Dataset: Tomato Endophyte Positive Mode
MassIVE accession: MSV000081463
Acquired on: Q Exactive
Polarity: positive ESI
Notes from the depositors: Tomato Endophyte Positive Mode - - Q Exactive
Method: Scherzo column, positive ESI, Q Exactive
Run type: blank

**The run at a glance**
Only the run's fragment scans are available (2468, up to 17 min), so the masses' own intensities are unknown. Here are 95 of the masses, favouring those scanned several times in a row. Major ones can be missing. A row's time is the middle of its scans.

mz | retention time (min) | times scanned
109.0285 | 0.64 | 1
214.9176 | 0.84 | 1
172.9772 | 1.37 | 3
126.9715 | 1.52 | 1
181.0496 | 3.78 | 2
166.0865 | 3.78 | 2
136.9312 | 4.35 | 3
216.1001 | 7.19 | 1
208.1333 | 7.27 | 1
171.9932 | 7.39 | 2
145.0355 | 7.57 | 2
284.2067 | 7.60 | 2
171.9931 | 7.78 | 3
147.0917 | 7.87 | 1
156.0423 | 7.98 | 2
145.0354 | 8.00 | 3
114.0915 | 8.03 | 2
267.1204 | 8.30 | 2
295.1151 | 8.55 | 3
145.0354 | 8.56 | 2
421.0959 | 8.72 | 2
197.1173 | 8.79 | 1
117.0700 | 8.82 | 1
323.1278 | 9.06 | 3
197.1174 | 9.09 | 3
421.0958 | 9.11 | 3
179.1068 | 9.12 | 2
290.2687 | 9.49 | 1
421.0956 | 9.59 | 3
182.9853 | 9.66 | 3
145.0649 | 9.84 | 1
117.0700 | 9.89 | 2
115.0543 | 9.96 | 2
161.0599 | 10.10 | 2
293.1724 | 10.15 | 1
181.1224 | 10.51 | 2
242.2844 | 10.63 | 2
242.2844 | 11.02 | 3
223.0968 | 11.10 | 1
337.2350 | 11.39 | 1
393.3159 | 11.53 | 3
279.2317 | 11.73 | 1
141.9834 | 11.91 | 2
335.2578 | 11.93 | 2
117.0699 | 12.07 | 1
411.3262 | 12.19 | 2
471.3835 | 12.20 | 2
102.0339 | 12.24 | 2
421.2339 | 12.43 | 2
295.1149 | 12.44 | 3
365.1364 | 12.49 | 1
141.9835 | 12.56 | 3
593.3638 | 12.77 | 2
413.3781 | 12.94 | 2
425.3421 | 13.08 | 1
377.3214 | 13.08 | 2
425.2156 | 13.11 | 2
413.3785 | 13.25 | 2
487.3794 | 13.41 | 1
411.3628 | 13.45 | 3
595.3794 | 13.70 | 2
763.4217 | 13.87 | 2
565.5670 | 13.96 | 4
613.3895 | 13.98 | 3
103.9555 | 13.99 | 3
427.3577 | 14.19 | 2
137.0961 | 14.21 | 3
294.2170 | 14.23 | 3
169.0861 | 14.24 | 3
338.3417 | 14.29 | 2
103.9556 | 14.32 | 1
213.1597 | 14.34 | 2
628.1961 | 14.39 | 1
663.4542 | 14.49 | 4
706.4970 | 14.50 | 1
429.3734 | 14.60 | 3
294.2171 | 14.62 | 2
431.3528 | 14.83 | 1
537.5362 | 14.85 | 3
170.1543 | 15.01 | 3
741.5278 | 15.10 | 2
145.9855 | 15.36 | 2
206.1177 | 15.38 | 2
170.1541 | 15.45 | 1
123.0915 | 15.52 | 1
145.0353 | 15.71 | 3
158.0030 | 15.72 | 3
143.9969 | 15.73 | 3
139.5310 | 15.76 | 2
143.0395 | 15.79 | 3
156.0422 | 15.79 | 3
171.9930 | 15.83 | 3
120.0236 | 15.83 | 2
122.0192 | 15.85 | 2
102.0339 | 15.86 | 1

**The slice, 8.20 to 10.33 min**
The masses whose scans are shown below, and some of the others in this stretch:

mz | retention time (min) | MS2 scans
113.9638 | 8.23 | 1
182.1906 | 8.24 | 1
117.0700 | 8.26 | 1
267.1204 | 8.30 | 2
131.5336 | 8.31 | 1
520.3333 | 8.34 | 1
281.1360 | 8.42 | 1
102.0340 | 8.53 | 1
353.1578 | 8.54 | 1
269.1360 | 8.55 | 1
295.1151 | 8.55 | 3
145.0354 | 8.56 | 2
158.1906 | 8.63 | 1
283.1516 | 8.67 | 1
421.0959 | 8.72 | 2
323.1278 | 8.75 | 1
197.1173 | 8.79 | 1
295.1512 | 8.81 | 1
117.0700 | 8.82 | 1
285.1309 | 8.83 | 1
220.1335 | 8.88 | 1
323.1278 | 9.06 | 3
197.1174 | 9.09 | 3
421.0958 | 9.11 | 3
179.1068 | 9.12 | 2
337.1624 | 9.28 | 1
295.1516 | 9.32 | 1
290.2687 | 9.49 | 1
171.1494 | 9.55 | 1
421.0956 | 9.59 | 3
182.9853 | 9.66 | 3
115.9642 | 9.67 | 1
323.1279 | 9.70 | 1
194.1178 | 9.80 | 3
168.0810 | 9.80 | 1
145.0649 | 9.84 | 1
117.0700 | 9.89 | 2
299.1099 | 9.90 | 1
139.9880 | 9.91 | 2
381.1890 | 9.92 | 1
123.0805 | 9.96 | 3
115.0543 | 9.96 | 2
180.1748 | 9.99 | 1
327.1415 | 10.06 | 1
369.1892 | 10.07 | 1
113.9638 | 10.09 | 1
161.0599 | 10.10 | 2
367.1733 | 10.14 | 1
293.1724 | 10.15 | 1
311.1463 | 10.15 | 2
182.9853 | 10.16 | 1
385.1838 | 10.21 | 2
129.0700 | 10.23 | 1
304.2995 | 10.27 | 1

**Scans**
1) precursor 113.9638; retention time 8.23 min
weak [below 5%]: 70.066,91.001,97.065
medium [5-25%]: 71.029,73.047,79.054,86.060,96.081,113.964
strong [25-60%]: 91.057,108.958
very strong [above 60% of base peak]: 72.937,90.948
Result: Likely iron adduct ion: FeC2H4NO+.

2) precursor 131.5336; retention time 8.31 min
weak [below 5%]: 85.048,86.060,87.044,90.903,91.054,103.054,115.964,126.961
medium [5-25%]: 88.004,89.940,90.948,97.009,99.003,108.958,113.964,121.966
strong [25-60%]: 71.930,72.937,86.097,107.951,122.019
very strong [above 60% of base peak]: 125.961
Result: Reads as inorganic or metal-containing ion.

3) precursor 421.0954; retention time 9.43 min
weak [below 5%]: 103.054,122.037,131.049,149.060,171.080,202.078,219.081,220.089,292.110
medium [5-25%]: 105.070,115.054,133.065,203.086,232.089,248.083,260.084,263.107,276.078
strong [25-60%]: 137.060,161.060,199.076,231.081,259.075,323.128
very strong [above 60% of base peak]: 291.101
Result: Ion formula probably C20H21O8S+.
Peaks:
105.070 C8H9+
115.054 C9H7+
131.049 C9H7O+
133.065 C9H9O+
137.060 C8H9O2+
161.060 C10H9O2+
199.076 C13H11O2+
203.086 C16H11+
231.081 C17H11O+
248.083 C17H12O2+•
259.075 C18H11O2+
260.084 C18H12O2+•
263.107 C18H15O2+
276.078 C18H12O3+•
291.101 C19H15O3+
323.128 C20H19O4+ (loss of H2O4S)

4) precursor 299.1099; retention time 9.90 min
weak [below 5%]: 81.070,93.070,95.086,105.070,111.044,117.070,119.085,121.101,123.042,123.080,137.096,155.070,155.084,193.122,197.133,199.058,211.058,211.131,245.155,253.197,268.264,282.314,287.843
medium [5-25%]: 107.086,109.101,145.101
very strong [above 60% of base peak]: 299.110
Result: Ion formula probably C12H20NaO7+. The call may need more than this one scan.
Ranked candidates for C12H20O7 [M+Na]+:
3R-[3R-(3R-Hydroxybutyryloxy)-butyryloxy)buteric acid, CC(O)CC(=O)OC(C)CC(=O)OC(C)CC(=O)O 35%
none of these 65%
Peaks:
81.070 C6H9+
93.070 C7H9+
95.086 C7H11+
105.070 C8H9+
107.086 C8H11+
109.101 C8H13+
111.044 C6H7O2+
117.070 C9H9+
119.085 C9H11+
121.101 C9H13+
123.042 C5H8NaO2+
123.080 C8H11O+
137.096 C9H13O+
145.101 C11H13+
155.070 C8H11O3+
199.058 C7H12NaO5+
211.058 C8H12NaO5+ (loss of C4H8O2)
211.131 C10H20NaO3+ (loss of C2O4)
299.110 precursor

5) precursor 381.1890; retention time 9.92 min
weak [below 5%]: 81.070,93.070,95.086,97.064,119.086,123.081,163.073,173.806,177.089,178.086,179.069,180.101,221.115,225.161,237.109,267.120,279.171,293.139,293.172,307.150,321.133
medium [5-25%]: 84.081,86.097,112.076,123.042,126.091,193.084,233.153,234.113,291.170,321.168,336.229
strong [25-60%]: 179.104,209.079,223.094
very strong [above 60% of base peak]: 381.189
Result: Neutral losses: C2H4O2 to 321.168. Small ions: 123.081 C8H11O+, 119.086 C9H11+, 112.076 C6H10NO+, 95.086 C7H11+, 93.070 C7H9+, 86.097 C5H12N+, 84.081 C5H10N+, 81.070 C6H9+. Often a marker: 86.097 (leucine or isoleucine immonium), 84.081 (lysine or pipecolate immonium); isomers are possible. No confident formula. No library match.

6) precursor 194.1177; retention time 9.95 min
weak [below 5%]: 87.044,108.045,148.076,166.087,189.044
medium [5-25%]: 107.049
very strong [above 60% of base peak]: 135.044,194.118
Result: [M]+ of C11H16NO2; a weak lead is (4-carboxyphenyl)methyl-trimethylazanium, C[N+](C)(C)Cc1ccc(C(=O)O)cc1 or something close to it.
Ranked candidates for C11H16NO2 [M]+:
(4-carboxyphenyl)methyl-trimethylazanium, C[N+](C)(C)Cc1ccc(C(=O)O)cc1 45%
(3-carboxyphenyl)methyl-trimethylazanium, C[N+](C)(C)Cc1cccc(C(=O)O)c1 6%
none of these 49%
Peaks:
107.049 C7H7O+ (loss of C4H9NO)
135.044 C8H7O2+ (loss of C3H9N)
166.087 C9H12NO2+ (loss of C2H4)
194.118 precursor

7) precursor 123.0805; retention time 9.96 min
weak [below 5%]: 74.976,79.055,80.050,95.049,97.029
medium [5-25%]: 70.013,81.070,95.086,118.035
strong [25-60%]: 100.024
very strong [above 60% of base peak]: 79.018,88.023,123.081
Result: Composition C8H11O+; not identified further. This scan alone may not settle the call.

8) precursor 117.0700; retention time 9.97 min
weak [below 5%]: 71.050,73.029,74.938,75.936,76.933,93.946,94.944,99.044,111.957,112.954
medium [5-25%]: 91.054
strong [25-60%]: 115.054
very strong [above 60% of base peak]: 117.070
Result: Composition C9H9+; not identified further.

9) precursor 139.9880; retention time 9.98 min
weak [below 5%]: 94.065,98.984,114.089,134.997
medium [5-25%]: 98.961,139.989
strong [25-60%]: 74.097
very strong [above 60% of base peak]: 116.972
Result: Reads as inorganic or metal-containing ion.

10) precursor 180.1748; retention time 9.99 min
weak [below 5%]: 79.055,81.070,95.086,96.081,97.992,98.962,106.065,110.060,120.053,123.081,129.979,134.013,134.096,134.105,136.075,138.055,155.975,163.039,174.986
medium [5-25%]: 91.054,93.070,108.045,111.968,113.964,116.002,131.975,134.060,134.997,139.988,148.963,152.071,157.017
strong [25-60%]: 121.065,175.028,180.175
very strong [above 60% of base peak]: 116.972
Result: Ion formula probably C12H22N+. May be an in-source fragment. Some main peaks are unassigned, so the spectrum may be mixed.

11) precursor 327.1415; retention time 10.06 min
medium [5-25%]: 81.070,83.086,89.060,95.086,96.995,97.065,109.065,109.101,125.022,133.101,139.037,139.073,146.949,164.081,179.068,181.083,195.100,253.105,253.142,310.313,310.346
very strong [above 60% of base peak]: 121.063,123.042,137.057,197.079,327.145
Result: Small ions: 133.101 C10H13+, 109.101 C8H13+, 109.065 C7H9O+, 95.086 C7H11+, 89.060 C4H9O2+, 83.086 C6H11+, 81.070 C6H9+. Formula candidates: C14H24NaO7+, score 0.23. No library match.

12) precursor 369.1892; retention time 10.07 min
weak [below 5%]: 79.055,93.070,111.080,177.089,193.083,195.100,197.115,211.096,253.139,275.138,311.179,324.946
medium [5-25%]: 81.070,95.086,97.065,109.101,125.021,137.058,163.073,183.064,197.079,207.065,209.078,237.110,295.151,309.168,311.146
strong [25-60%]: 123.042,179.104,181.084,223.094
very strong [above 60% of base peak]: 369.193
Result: Neutral losses: C2H4O2 to 309.168. Small ions: 109.101 C8H13+, 95.086 C7H11+, 93.070 C7H9+, 81.070 C6H9+, 79.055 C6H7+. Formula candidates: C17H30NaO7+, score 0.09. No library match.

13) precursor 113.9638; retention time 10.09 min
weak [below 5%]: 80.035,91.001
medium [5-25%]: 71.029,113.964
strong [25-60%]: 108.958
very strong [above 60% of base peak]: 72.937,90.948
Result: Likely iron adduct ion: FeC2H4NO+.

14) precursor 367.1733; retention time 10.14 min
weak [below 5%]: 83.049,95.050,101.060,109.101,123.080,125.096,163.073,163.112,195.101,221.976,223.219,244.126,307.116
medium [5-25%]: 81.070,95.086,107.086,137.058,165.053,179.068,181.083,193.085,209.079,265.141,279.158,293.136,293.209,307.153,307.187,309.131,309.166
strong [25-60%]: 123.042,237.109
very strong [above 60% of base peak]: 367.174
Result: Likely formula C17H28O7 ([M+Na]+, ion C17H28NaO7+).
Peaks:
81.070 C6H9+
83.049 C5H7O+
95.050 C6H7O+
95.086 C7H11+
101.060 C5H9O2+
107.086 C8H11+
109.101 C8H13+
123.042 C5H8NaO2+
123.080 C8H11O+
125.096 C8H13O+
137.058 C6H10NaO2+
163.073 C8H12NaO2+
163.112 C11H15O+
165.053 C7H10NaO3+
179.068 C8H12NaO3+
181.083 C8H14NaO3+
193.085 C9H14NaO3+
209.079 C9H14NaO4+
237.109 C11H18NaO4+
265.141 C13H22NaO4+
279.158 C14H24NaO4+ (loss of C3H4O3)
293.136 C14H22NaO5+ (loss of C3H6O2)
307.116 C14H20NaO6+ (loss of C3H8O)
307.153 C15H24NaO5+ (loss of C2H4O2)
309.131 C14H22NaO6+ (loss of C3H6O)
367.174 precursor

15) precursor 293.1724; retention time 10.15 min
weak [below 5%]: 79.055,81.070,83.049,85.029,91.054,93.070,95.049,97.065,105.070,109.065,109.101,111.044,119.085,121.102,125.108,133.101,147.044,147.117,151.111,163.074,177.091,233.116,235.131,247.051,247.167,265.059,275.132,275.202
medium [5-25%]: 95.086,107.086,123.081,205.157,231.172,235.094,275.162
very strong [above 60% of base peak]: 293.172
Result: Likely formula C15H26O4 ([M+Na]+, ion C15H26NaO4+). This scan alone may not settle the call.
Peaks:
79.055 C6H7+
81.070 C6H9+
83.049 C5H7O+
85.029 C4H5O2+
91.054 C7H7+
93.070 C7H9+
95.049 C6H7O+
95.086 C7H11+
97.065 C6H9O+
105.070 C8H9+
107.086 C8H11+
109.065 C7H9O+
109.101 C8H13+
111.044 C6H7O2+
119.085 C9H11+
121.102 C9H13+
123.081 C8H11O+
133.101 C10H13+
147.117 C11H15+
151.111 C10H15O+
163.074 C8H12NaO2+
205.157 C12H22NaO+ (loss of C3H4O3)
231.172 C14H24NaO+ (loss of CH2O3)
233.116 C12H18NaO3+ (loss of C3H8O)
235.094 C11H16NaO4+ (loss of C4H10)
235.131 C12H20NaO3+ (loss of C3H6O)
247.167 C14H24NaO2+ (loss of CH2O2)
275.162 C15H24NaO3+ (loss of H2O)
293.172 precursor

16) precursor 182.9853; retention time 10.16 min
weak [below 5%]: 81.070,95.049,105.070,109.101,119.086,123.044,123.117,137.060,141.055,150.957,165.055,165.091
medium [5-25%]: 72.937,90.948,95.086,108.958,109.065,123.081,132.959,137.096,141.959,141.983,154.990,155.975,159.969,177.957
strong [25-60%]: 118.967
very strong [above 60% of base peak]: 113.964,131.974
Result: Reads as inorganic or metal-containing ion.

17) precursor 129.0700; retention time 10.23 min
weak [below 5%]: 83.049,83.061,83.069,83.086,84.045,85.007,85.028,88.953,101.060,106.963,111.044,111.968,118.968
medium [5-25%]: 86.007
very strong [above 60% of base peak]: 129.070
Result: Ion formula probably C10H9+.

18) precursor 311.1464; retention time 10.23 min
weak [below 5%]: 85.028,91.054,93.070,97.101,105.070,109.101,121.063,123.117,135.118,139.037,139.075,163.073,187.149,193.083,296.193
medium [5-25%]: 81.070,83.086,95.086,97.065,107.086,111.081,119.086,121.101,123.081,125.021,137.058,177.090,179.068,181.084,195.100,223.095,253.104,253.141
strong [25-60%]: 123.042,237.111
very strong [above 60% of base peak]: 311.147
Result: Likely formula C14H24O6 ([M+Na]+, ion C14H24NaO6+).
Peaks:
81.070 C6H9+
83.086 C6H11+
85.028 C4H5O2+
91.054 C7H7+
93.070 C7H9+
95.086 C7H11+
97.065 C6H9O+
97.101 C7H13+
105.070 C8H9+
107.086 C8H11+
109.101 C8H13+
111.081 C7H11O+
119.086 C9H11+
121.063 C6H10NaO+
121.101 C9H13+
123.042 C5H8NaO2+
123.081 C8H11O+
123.117 C9H15+
125.021 C4H6NaO3+
135.118 C10H15+
137.058 C6H10NaO2+
139.037 C5H8NaO3+
139.075 C8H11O2+
163.073 C8H12NaO2+
177.090 C9H14NaO2+
179.068 C8H12NaO3+
181.084 C8H14NaO3+
193.083 C9H14NaO3+
195.100 C9H16NaO3+
223.095 C10H16NaO4+ (loss of C4H8O2)
237.111 C11H18NaO4+ (loss of C3H6O2)
253.104 C11H18NaO5+ (loss of C3H6O)
253.141 C12H22NaO4+ (loss of C2H2O2)
311.147 precursor

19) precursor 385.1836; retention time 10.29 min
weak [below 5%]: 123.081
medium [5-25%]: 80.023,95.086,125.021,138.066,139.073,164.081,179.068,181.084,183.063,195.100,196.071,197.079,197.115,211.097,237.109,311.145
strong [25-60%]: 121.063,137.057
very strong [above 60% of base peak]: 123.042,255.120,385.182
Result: Ion formula probably C17H30NaO8+.
Peaks:
95.086 C7H11+
121.063 C6H10NaO+
123.042 C5H8NaO2+
123.081 C8H11O+
125.021 C4H6NaO3+
137.057 C6H10NaO2+
139.073 C6H12NaO2+
179.068 C8H12NaO3+
181.084 C8H14NaO3+
183.063 C7H12NaO4+
195.100 C9H16NaO3+
197.079 C8H14NaO4+
197.115 C9H18NaO3+
211.097 C11H15O4+
237.109 C11H18NaO4+
255.120 C11H20NaO5+
385.182 precursor

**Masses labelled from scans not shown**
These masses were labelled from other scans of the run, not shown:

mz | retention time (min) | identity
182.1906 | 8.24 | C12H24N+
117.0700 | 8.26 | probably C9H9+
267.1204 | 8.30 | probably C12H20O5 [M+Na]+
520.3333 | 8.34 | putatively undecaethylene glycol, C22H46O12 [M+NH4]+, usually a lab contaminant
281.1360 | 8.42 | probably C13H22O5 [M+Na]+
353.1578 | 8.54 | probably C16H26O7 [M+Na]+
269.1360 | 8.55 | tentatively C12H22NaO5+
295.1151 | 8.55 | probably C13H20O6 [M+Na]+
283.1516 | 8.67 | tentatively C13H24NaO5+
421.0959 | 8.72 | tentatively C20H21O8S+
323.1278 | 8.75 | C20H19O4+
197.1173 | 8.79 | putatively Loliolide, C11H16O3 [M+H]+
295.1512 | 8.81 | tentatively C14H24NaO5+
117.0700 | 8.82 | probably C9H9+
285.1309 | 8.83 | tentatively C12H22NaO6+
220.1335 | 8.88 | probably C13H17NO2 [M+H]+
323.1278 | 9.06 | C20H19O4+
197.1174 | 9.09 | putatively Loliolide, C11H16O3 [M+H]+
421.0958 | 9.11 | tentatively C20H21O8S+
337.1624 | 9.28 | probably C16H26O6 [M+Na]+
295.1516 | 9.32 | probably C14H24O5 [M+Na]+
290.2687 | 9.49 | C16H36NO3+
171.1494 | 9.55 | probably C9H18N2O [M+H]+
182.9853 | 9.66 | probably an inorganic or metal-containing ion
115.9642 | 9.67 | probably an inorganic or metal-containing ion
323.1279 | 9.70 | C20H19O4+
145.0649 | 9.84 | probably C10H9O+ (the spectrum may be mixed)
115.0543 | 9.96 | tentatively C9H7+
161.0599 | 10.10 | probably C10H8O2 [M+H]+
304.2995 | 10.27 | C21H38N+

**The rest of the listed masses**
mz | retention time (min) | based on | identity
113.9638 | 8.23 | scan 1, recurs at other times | probably an iron adduct ion (perhaps background, or a peak's tail)
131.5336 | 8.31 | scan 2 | probably an inorganic or metal-containing ion
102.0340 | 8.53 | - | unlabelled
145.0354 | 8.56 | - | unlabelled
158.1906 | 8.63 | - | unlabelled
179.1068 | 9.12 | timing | probably [M+H-H2O]+ of the molecule that gives 197.1174 (putatively Loliolide)
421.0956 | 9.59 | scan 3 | tentatively C20H21O8S+
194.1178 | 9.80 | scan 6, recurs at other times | tentatively (4-carboxyphenyl)methyl-trimethylazanium or an isomer, C11H16NO2 [M]+, usually a lab contaminant (perhaps background, or a peak's tail)
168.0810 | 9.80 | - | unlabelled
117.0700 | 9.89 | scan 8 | probably C9H9+
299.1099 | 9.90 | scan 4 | tentatively C12H20NaO7+
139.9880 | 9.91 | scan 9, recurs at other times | probably an inorganic or metal-containing ion (perhaps background, or a peak's tail)
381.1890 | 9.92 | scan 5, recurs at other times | unlabelled (perhaps background, or a peak's tail)
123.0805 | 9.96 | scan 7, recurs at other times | probably C8H11O+ (perhaps background, or a peak's tail)
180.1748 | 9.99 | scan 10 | tentatively C12H22N+ (the spectrum may be mixed)
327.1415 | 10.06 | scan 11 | unlabelled
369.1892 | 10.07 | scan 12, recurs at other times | unlabelled (perhaps background, or a peak's tail)
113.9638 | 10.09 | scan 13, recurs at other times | probably an iron adduct ion (perhaps background, or a peak's tail)
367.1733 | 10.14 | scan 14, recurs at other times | probably C17H28O7 [M+Na]+ (perhaps background, or a peak's tail)
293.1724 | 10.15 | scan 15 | probably C15H26O4 [M+Na]+
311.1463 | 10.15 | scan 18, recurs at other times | probably C14H24O6 [M+Na]+ (perhaps background, or a peak's tail)
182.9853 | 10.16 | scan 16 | probably an inorganic or metal-containing ion
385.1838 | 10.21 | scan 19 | tentatively C17H30NaO8+
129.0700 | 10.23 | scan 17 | tentatively C10H9+

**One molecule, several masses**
- At 9.09 min, 2 masses probably come from one molecule, putatively Loliolide (C11H16O3): 197.1174 [M+H]+ and 179.1068 [M+H-H2O]+.